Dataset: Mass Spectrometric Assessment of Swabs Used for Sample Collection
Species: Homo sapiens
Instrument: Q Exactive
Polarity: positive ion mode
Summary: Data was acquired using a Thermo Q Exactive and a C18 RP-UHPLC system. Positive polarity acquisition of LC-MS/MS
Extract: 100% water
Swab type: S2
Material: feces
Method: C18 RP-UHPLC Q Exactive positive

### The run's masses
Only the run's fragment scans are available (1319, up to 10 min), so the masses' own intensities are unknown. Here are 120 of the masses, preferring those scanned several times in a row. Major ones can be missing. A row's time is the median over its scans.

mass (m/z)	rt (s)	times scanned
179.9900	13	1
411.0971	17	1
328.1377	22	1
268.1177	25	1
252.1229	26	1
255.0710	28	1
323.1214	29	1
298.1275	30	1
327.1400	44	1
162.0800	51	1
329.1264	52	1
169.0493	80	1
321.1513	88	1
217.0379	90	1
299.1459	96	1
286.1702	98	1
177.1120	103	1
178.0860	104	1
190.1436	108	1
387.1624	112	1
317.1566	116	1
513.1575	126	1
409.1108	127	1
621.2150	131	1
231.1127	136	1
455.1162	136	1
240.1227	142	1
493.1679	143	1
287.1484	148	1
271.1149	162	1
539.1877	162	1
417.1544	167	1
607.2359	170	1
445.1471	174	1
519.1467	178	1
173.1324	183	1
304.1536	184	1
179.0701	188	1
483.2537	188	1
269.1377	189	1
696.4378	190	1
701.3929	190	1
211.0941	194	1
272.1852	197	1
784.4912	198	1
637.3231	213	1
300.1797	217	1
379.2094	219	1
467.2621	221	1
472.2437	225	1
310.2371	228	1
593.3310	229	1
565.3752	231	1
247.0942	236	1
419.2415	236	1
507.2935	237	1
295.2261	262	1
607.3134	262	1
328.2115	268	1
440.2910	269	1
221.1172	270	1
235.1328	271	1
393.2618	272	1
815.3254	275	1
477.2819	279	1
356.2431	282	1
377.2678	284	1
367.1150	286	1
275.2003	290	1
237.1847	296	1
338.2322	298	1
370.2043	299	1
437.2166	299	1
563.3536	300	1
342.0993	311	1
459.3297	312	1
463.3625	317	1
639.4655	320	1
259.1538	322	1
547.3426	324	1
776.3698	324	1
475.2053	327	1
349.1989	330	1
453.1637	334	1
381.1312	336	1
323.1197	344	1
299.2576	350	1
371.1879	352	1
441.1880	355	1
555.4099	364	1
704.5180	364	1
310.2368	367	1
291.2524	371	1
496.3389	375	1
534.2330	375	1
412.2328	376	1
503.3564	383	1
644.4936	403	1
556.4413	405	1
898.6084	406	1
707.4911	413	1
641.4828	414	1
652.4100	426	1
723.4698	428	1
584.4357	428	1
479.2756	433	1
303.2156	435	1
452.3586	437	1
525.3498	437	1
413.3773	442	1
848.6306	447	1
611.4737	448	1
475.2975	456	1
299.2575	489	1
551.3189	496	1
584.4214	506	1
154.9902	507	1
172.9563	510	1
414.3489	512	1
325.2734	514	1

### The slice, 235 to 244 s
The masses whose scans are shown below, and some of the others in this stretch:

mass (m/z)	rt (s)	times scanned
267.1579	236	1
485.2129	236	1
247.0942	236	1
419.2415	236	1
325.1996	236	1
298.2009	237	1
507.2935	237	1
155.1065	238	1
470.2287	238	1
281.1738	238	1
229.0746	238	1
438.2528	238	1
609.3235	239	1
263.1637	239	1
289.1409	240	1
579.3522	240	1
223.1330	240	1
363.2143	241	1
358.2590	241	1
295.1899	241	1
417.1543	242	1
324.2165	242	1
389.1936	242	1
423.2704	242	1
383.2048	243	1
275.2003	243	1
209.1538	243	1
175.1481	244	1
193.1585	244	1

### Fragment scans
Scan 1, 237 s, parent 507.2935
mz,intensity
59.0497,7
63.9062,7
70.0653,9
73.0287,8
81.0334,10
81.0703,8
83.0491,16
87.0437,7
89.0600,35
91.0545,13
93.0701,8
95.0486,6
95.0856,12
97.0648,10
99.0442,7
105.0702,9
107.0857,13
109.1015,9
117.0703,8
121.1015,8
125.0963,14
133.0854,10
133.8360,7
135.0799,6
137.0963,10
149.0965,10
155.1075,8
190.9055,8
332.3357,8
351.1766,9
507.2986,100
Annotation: Small ions: 155.1075 C9H15O2+, 149.0965 C10H13O+, 137.0963 C9H13O+, 125.0963 C8H13O+, 121.1015 C9H13+, 117.0703 C9H9+, 109.1015 C8H13+, 107.0857 C8H11+, 105.0702 C8H9+, 99.0442 C5H7O2+, 97.0648 C6H9O+, 95.0856 C7H11+, 93.0701 C7H9+, 91.0545 C7H7+, 89.0600 C4H9O2+, 87.0437 C4H7O2+, 83.0491 C5H7O+, 81.0703 C6H9+, 81.0334 C5H5O+, 73.0287 C3H5O2+, 70.0653 C4H8N+, 59.0497 C3H7O+.

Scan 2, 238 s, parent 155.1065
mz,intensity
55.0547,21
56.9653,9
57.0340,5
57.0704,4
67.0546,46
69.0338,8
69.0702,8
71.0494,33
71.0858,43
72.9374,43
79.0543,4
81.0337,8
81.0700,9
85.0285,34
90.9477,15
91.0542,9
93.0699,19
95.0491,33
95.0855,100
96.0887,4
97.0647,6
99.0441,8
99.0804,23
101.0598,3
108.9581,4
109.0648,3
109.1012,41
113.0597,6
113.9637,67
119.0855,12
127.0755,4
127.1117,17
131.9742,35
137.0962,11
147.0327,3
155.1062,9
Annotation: Composition C9H15O2+; not identified further.
Ranked candidates: 0.10 5-pentyl-3H-furan-2-one, CCCCCC1=CCC(=O)O1 as [M+H]+; 0.06 4-oxononanoic acid, CCCCCC(=O)CCC(=O)O as [M+H-H2O]+; 0.84 none of these
Assigned peaks: 155.1062 precursor; 137.0962 C9H13O+; 127.1117 C8H15O+; 119.0855 C9H11+; 113.0597 C6H9O2+; 109.1012 C8H13+; 99.0804 C6H11O+; 99.0441 C5H7O2+; 97.0647 C6H9O+; 95.0855 C7H11+; 95.0491 C6H7O+; 93.0699 C7H9+; 91.0542 C7H7+; 85.0285 C4H5O2+; 81.0700 C6H9+; 81.0337 C5H5O+; 71.0858 C5H11+; 71.0494 C4H7O+; 69.0702 C5H9+; 69.0338 C4H5O+; 67.0546 C5H7+; 57.0340 C3H5O+; 55.0547 C4H7+

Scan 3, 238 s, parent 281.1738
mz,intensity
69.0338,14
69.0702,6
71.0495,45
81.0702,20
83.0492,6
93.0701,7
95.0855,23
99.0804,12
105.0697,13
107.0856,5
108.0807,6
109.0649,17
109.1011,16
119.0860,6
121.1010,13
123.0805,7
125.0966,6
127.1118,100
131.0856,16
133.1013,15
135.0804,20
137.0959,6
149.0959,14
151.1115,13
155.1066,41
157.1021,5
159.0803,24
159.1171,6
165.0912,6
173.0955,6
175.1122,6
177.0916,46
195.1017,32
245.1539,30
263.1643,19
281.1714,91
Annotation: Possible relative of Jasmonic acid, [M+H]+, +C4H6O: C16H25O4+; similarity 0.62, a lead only. Candidate ion formulas, none certain: C16H25O4+ 0.89. The first would be C16H24O4 as [M+H]+. Assuming C16H25O4+: fragment formulas: 263.1643 C16H23O3+, 245.1539 C16H21O2+, 195.1017 C11H15O3+, 177.0916 C11H13O2+, 175.1122 C12H15O+, 165.0912 C10H13O2+, 159.1171 C12H15+, 155.1066 C9H15O2+, 151.1115 C10H15O+, 149.0959 C10H13O+, 137.0959 C9H13O+, 135.0804 C9H11O+, 133.1013 C10H13+, 131.0856 C10H11+, 127.1118 C8H15O+, 125.0966 C8H13O+, 123.0805 C8H11O+, 121.1010 C9H13+, 119.0860 C9H11+, 109.1011 C8H13+, 109.0649 C7H9O+, 107.0856 C8H11+, 105.0697 C8H9+, 99.0804 C6H11O+, 95.0855 C7H11+, 93.0701 C7H9+, 83.0492 C5H7O+, 81.0702 C6H9+, 71.0495 C4H7O+, 69.0702 C5H9+, 69.0338 C4H5O+. Mass differences fit H2O to 263.1643, 2 H2O to 245.1539.

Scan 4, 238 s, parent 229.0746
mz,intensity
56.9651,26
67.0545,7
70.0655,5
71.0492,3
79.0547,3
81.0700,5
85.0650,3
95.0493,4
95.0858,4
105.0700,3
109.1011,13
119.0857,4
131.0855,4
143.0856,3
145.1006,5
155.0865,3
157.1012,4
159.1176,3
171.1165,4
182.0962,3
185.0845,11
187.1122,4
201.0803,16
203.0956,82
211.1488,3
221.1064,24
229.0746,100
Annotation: Mass differences fit CO to 201.0803, CO2 to 185.0845. Small ions: 119.0857 C9H11+, 109.1011 C8H13+, 81.0700 C6H9+, 70.0655 C4H8N+, 67.0545 C5H7+.

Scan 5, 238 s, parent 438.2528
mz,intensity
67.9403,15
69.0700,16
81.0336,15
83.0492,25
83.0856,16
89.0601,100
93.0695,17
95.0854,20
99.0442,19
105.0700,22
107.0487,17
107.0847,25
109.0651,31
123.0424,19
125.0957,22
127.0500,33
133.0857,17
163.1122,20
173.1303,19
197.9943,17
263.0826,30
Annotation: Small ions: 163.1122 C11H15O+, 127.0500 C5H7N2O2+, 109.0651 C7H9O+, 105.0700 C8H9+, 99.0442 C5H7O2+, 95.0854 C7H11+, 93.0695 C7H9+, 89.0601 C4H9O2+, 83.0856 C6H11+, 83.0492 C5H7O+, 81.0336 C5H5O+, 69.0700 C5H9+.

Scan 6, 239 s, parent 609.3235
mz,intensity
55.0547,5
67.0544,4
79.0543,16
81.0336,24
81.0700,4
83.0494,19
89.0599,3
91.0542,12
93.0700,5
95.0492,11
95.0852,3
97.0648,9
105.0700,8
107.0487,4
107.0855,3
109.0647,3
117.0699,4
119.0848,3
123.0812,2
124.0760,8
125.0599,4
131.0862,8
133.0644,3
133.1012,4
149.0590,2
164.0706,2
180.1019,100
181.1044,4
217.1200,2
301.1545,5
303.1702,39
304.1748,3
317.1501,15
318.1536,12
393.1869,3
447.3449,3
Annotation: Candidate ion formulas, none certain: C27H49N2O13+ 0.15. Small ions: 131.0862 C10H11+, 124.0760 C7H10NO+, 105.0700 C8H9+, 97.0648 C6H9O+, 95.0492 C6H7O+, 91.0542 C7H7+, 83.0494 C5H7O+, 81.0336 C5H5O+, 79.0543 C6H7+.

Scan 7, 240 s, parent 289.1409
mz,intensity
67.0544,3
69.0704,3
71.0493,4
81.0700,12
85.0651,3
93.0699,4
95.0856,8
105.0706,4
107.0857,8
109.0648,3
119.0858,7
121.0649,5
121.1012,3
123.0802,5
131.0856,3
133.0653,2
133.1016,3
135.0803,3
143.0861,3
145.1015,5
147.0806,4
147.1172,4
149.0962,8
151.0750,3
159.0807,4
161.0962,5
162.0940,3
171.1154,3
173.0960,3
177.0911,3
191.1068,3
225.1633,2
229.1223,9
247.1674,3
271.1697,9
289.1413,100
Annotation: Likely formula C15H22O4 ([M+Na]+, ion C15H22NaO4+).
Assigned peaks: 289.1413 precursor; 229.1223 C15H17O2+; 191.1068 C12H15O2+; 177.0911 C11H13O2+; 173.0960 C12H13O+; 161.0962 C11H13O+; 159.0807 C11H11O+; 151.0750 C9H11O2+; 149.0962 C10H13O+; 147.1172 C11H15+; 147.0806 C10H11O+; 145.1015 C11H13+; 143.0861 C11H11+; 135.0803 C9H11O+; 133.1016 C10H13+; 133.0653 C9H9O+; 131.0856 C10H11+; 123.0802 C8H11O+; 121.1012 C9H13+; 121.0649 C8H9O+; 119.0858 C9H11+; 109.0648 C7H9O+; 107.0857 C8H11+; 105.0706 C8H9+; 95.0856 C7H11+; 93.0699 C7H9+; 85.0651 C5H9O+; 81.0700 C6H9+; 71.0493 C4H7O+; 69.0704 C5H9+; 67.0544 C5H7+

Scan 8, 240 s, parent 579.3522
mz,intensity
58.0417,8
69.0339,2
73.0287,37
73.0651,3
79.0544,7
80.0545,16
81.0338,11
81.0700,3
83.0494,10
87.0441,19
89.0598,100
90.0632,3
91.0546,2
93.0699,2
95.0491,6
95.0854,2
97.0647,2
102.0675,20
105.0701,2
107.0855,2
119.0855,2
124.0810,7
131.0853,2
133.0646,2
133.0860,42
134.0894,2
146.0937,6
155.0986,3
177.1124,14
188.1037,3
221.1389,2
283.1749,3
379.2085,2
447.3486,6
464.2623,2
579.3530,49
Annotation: Best ion formula, uncertain: C32H51O9+. This scan alone may not settle the call.
Assigned peaks: 579.3530 precursor; 447.3486 C28H47O4+; 95.0491 C6H7O+; 87.0441 C4H7O2+; 83.0494 C5H7O+; 81.0338 C5H5O+; 79.0544 C6H7+; 73.0287 C3H5O2+

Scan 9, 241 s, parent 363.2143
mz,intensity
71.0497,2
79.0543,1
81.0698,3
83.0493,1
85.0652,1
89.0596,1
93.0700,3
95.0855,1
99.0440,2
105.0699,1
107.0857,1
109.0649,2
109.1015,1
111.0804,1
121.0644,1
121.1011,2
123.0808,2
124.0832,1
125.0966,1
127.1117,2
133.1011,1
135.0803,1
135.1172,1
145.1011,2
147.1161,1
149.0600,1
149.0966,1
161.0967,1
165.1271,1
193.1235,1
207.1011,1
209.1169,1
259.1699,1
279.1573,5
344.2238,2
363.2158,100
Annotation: Best ion formula, uncertain: C21H31O5+. This scan alone may not settle the call.
Assigned peaks: 363.2158 precursor; 259.1699 C17H23O2+; 209.1169 C12H17O3+; 207.1011 C12H15O3+; 165.1271 C11H17O+; 161.0967 C11H13O+; 149.0966 C10H13O+; 149.0600 C9H9O2+; 147.1161 C11H15+; 145.1011 C11H13+; 135.1172 C10H15+; 135.0803 C9H11O+; 133.1011 C10H13+; 127.1117 C8H15O+; 125.0966 C8H13O+; 123.0808 C8H11O+; 121.1011 C9H13+; 121.0644 C8H9O+; 111.0804 C7H11O+; 109.1015 C8H13+; 109.0649 C7H9O+; 107.0857 C8H11+; 105.0699 C8H9+; 99.0440 C5H7O2+; 95.0855 C7H11+; 93.0700 C7H9+; 85.0652 C5H9O+; 83.0493 C5H7O+; 81.0698 C6H9+; 79.0543 C6H7+; 71.0497 C4H7O+

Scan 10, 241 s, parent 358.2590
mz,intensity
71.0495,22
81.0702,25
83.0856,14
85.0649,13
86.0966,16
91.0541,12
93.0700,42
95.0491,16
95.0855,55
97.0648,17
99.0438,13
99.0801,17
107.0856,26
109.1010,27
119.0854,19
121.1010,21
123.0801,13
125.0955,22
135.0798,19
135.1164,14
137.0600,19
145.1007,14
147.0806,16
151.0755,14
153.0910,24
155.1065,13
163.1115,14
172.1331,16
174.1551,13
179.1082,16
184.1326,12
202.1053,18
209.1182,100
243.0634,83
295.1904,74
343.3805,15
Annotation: Small ions: 145.1007 C11H13+, 135.1164 C10H15+, 121.1010 C9H13+, 119.0854 C9H11+, 109.1010 C8H13+, 107.0856 C8H11+, 97.0648 C6H9O+, 95.0855 C7H11+, 95.0491 C6H7O+, 93.0700 C7H9+, 91.0541 C7H7+, 86.0966 C5H12N+, 85.0649 C5H9O+, 83.0856 C6H11+, 81.0702 C6H9+, 71.0495 C4H7O+.

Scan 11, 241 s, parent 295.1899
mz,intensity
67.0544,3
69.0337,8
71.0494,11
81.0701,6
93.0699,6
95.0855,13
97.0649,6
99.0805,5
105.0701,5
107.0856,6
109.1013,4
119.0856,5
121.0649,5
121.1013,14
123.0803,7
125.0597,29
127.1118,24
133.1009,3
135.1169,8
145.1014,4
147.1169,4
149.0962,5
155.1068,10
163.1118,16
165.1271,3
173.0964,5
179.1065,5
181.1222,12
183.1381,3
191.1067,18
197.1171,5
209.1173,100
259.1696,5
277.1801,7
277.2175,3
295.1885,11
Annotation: Composition C17H27O4+; not identified further.
Assigned peaks: 295.1885 precursor; 277.1801 C17H25O3+; 259.1696 C17H23O2+; 209.1173 C12H17O3+; 197.1171 C11H17O3+; 191.1067 C12H15O2+; 181.1222 C11H17O2+; 179.1065 C11H15O2+; 163.1118 C11H15O+; 155.1068 C9H15O2+; 149.0962 C10H13O+; 135.1169 C10H15+; 127.1118 C8H15O+; 125.0597 C7H9O2+; 123.0803 C8H11O+; 121.1013 C9H13+; 121.0649 C8H9O+; 119.0856 C9H11+; 107.0856 C8H11+; 105.0701 C8H9+; 99.0805 C6H11O+; 97.0649 C6H9O+; 95.0855 C7H11+; 93.0699 C7H9+; 81.0701 C6H9+; 71.0494 C4H7O+; 69.0337 C4H5O+

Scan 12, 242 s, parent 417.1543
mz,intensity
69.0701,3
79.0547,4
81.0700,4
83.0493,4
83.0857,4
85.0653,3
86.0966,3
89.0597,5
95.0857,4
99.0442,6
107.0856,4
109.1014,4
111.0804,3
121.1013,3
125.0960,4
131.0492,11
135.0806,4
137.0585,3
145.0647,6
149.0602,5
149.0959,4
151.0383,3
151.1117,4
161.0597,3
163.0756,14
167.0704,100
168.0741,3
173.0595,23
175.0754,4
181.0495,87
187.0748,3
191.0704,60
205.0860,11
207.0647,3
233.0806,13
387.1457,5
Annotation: Composition C22H25O8+; not identified further.
Assigned peaks: 387.1457 C21H23O7+; 233.0806 C13H13O4+; 205.0860 C12H13O3+; 191.0704 C11H11O3+; 181.0495 C9H9O4+; 173.0595 C11H9O2+; 167.0704 C9H11O3+; 163.0756 C10H11O2+; 149.0602 C9H9O2+; 145.0647 C10H9O+; 135.0806 C9H11O+; 131.0492 C9H7O+; 107.0856 C8H11+; 99.0442 C5H7O2+; 95.0857 C7H11+; 89.0597 C4H9O2+; 83.0493 C5H7O+; 79.0547 C6H7+

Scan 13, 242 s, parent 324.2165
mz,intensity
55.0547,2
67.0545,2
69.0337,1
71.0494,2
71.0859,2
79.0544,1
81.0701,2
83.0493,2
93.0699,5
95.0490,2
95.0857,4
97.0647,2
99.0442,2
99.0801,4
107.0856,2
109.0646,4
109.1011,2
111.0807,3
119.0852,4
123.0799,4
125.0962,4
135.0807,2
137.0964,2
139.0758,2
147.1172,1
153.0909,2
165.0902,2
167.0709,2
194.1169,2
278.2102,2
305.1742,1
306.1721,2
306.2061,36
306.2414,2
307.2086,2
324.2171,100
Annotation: Composition C18H30NO4+; not identified further.
Assigned peaks: 324.2171 precursor; 306.2061 C18H28NO3+; 194.1169 C11H16NO2+; 167.0709 C9H11O3+; 165.0902 C10H13O2+; 153.0909 C9H13O2+; 139.0758 C8H11O2+; 137.0964 C9H13O+; 135.0807 C9H11O+; 125.0962 C8H13O+; 123.0799 C8H11O+; 119.0852 C9H11+; 111.0807 C7H11O+; 109.1011 C8H13+; 109.0646 C7H9O+; 107.0856 C8H11+; 99.0801 C6H11O+; 99.0442 C5H7O2+; 97.0647 C6H9O+; 95.0857 C7H11+; 95.0490 C6H7O+; 93.0699 C7H9+; 83.0493 C5H7O+; 81.0701 C6H9+; 71.0859 C5H11+; 71.0494 C4H7O+; 69.0337 C4H5O+; 67.0545 C5H7+; 55.0547 C4H7+

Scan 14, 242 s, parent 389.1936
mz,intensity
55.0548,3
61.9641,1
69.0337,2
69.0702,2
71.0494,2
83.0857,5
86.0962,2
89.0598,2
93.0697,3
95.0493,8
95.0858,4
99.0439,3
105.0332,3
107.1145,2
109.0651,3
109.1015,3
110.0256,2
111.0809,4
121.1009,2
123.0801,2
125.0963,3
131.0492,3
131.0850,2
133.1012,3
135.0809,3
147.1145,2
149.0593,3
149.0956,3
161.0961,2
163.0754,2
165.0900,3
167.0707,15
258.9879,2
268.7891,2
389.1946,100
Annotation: Small ions: 167.0707 C9H11O3+, 135.0809 C9H11O+, 133.1012 C10H13+, 131.0850 C10H11+, 125.0963 C8H13O+, 121.1009 C9H13+, 111.0809 C7H11O+, 109.1015 C8H13+, 109.0651 C7H9O+, 99.0439 C5H7O2+, 95.0858 C7H11+, 95.0493 C6H7O+, 93.0697 C7H9+, 89.0598 C4H9O2+, 86.0962 C5H12N+, 83.0857 C6H11+, 71.0494 C4H7O+, 69.0702 C5H9+, 69.0337 C4H5O+, 55.0548 C4H7+.

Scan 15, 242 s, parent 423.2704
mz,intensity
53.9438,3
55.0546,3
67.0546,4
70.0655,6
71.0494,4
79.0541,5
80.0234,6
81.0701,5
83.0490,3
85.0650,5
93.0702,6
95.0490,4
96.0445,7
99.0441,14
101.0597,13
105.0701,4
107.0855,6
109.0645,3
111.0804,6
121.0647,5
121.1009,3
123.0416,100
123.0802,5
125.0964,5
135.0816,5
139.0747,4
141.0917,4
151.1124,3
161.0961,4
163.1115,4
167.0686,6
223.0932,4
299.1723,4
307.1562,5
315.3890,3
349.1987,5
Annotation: Best ion formula, uncertain: C22H40NaO6+.
Assigned peaks: 349.1987 C18H30NaO5+; 167.0686 C7H12NaO3+; 163.1115 C11H15O+; 161.0961 C11H13O+; 141.0917 C8H13O2+; 125.0964 C8H13O+; 123.0802 C8H11O+; 123.0416 C5H8NaO2+; 121.0647 C8H9O+; 111.0804 C7H11O+; 107.0855 C8H11+; 101.0597 C5H9O2+; 99.0441 C5H7O2+; 95.0490 C6H7O+; 93.0702 C7H9+; 85.0650 C5H9O+; 81.0701 C6H9+; 79.0541 C6H7+

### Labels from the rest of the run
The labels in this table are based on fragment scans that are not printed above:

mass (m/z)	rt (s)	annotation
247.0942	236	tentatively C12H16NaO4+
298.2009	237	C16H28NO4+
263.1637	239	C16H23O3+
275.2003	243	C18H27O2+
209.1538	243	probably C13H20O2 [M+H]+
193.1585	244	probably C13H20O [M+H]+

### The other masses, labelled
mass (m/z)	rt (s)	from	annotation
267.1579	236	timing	probably [M+H]+ of the molecule that gives 289.1409 (C15H22O4)
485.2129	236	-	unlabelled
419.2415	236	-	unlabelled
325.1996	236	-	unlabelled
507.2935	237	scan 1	unlabelled
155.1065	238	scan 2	C9H15O2+
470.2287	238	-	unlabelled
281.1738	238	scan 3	unlabelled
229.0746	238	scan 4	unlabelled
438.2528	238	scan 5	unlabelled
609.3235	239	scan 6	unlabelled
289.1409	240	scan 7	probably C15H22O4 [M+Na]+
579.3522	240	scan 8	tentatively C32H51O9+
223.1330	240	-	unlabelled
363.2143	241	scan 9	tentatively C21H31O5+
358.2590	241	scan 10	unlabelled
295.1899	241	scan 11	C17H27O4+
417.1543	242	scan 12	C22H25O8+
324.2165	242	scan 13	C18H30NO4+
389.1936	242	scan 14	unlabelled
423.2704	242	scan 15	tentatively C22H40NaO6+
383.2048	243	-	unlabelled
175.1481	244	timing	probably [M+H-H2O]+ of the molecule that gives 193.1585 (C13H20O)

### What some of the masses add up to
- At 240 s, 2 masses probably come from one molecule, C15H22O4: 289.1409 [M+Na]+ and 267.1579 [M+H]+.
- At 244 s, 2 masses probably come from one molecule, C13H20O: 193.1585 [M+H]+ and 175.1481 [M+H-H2O]+.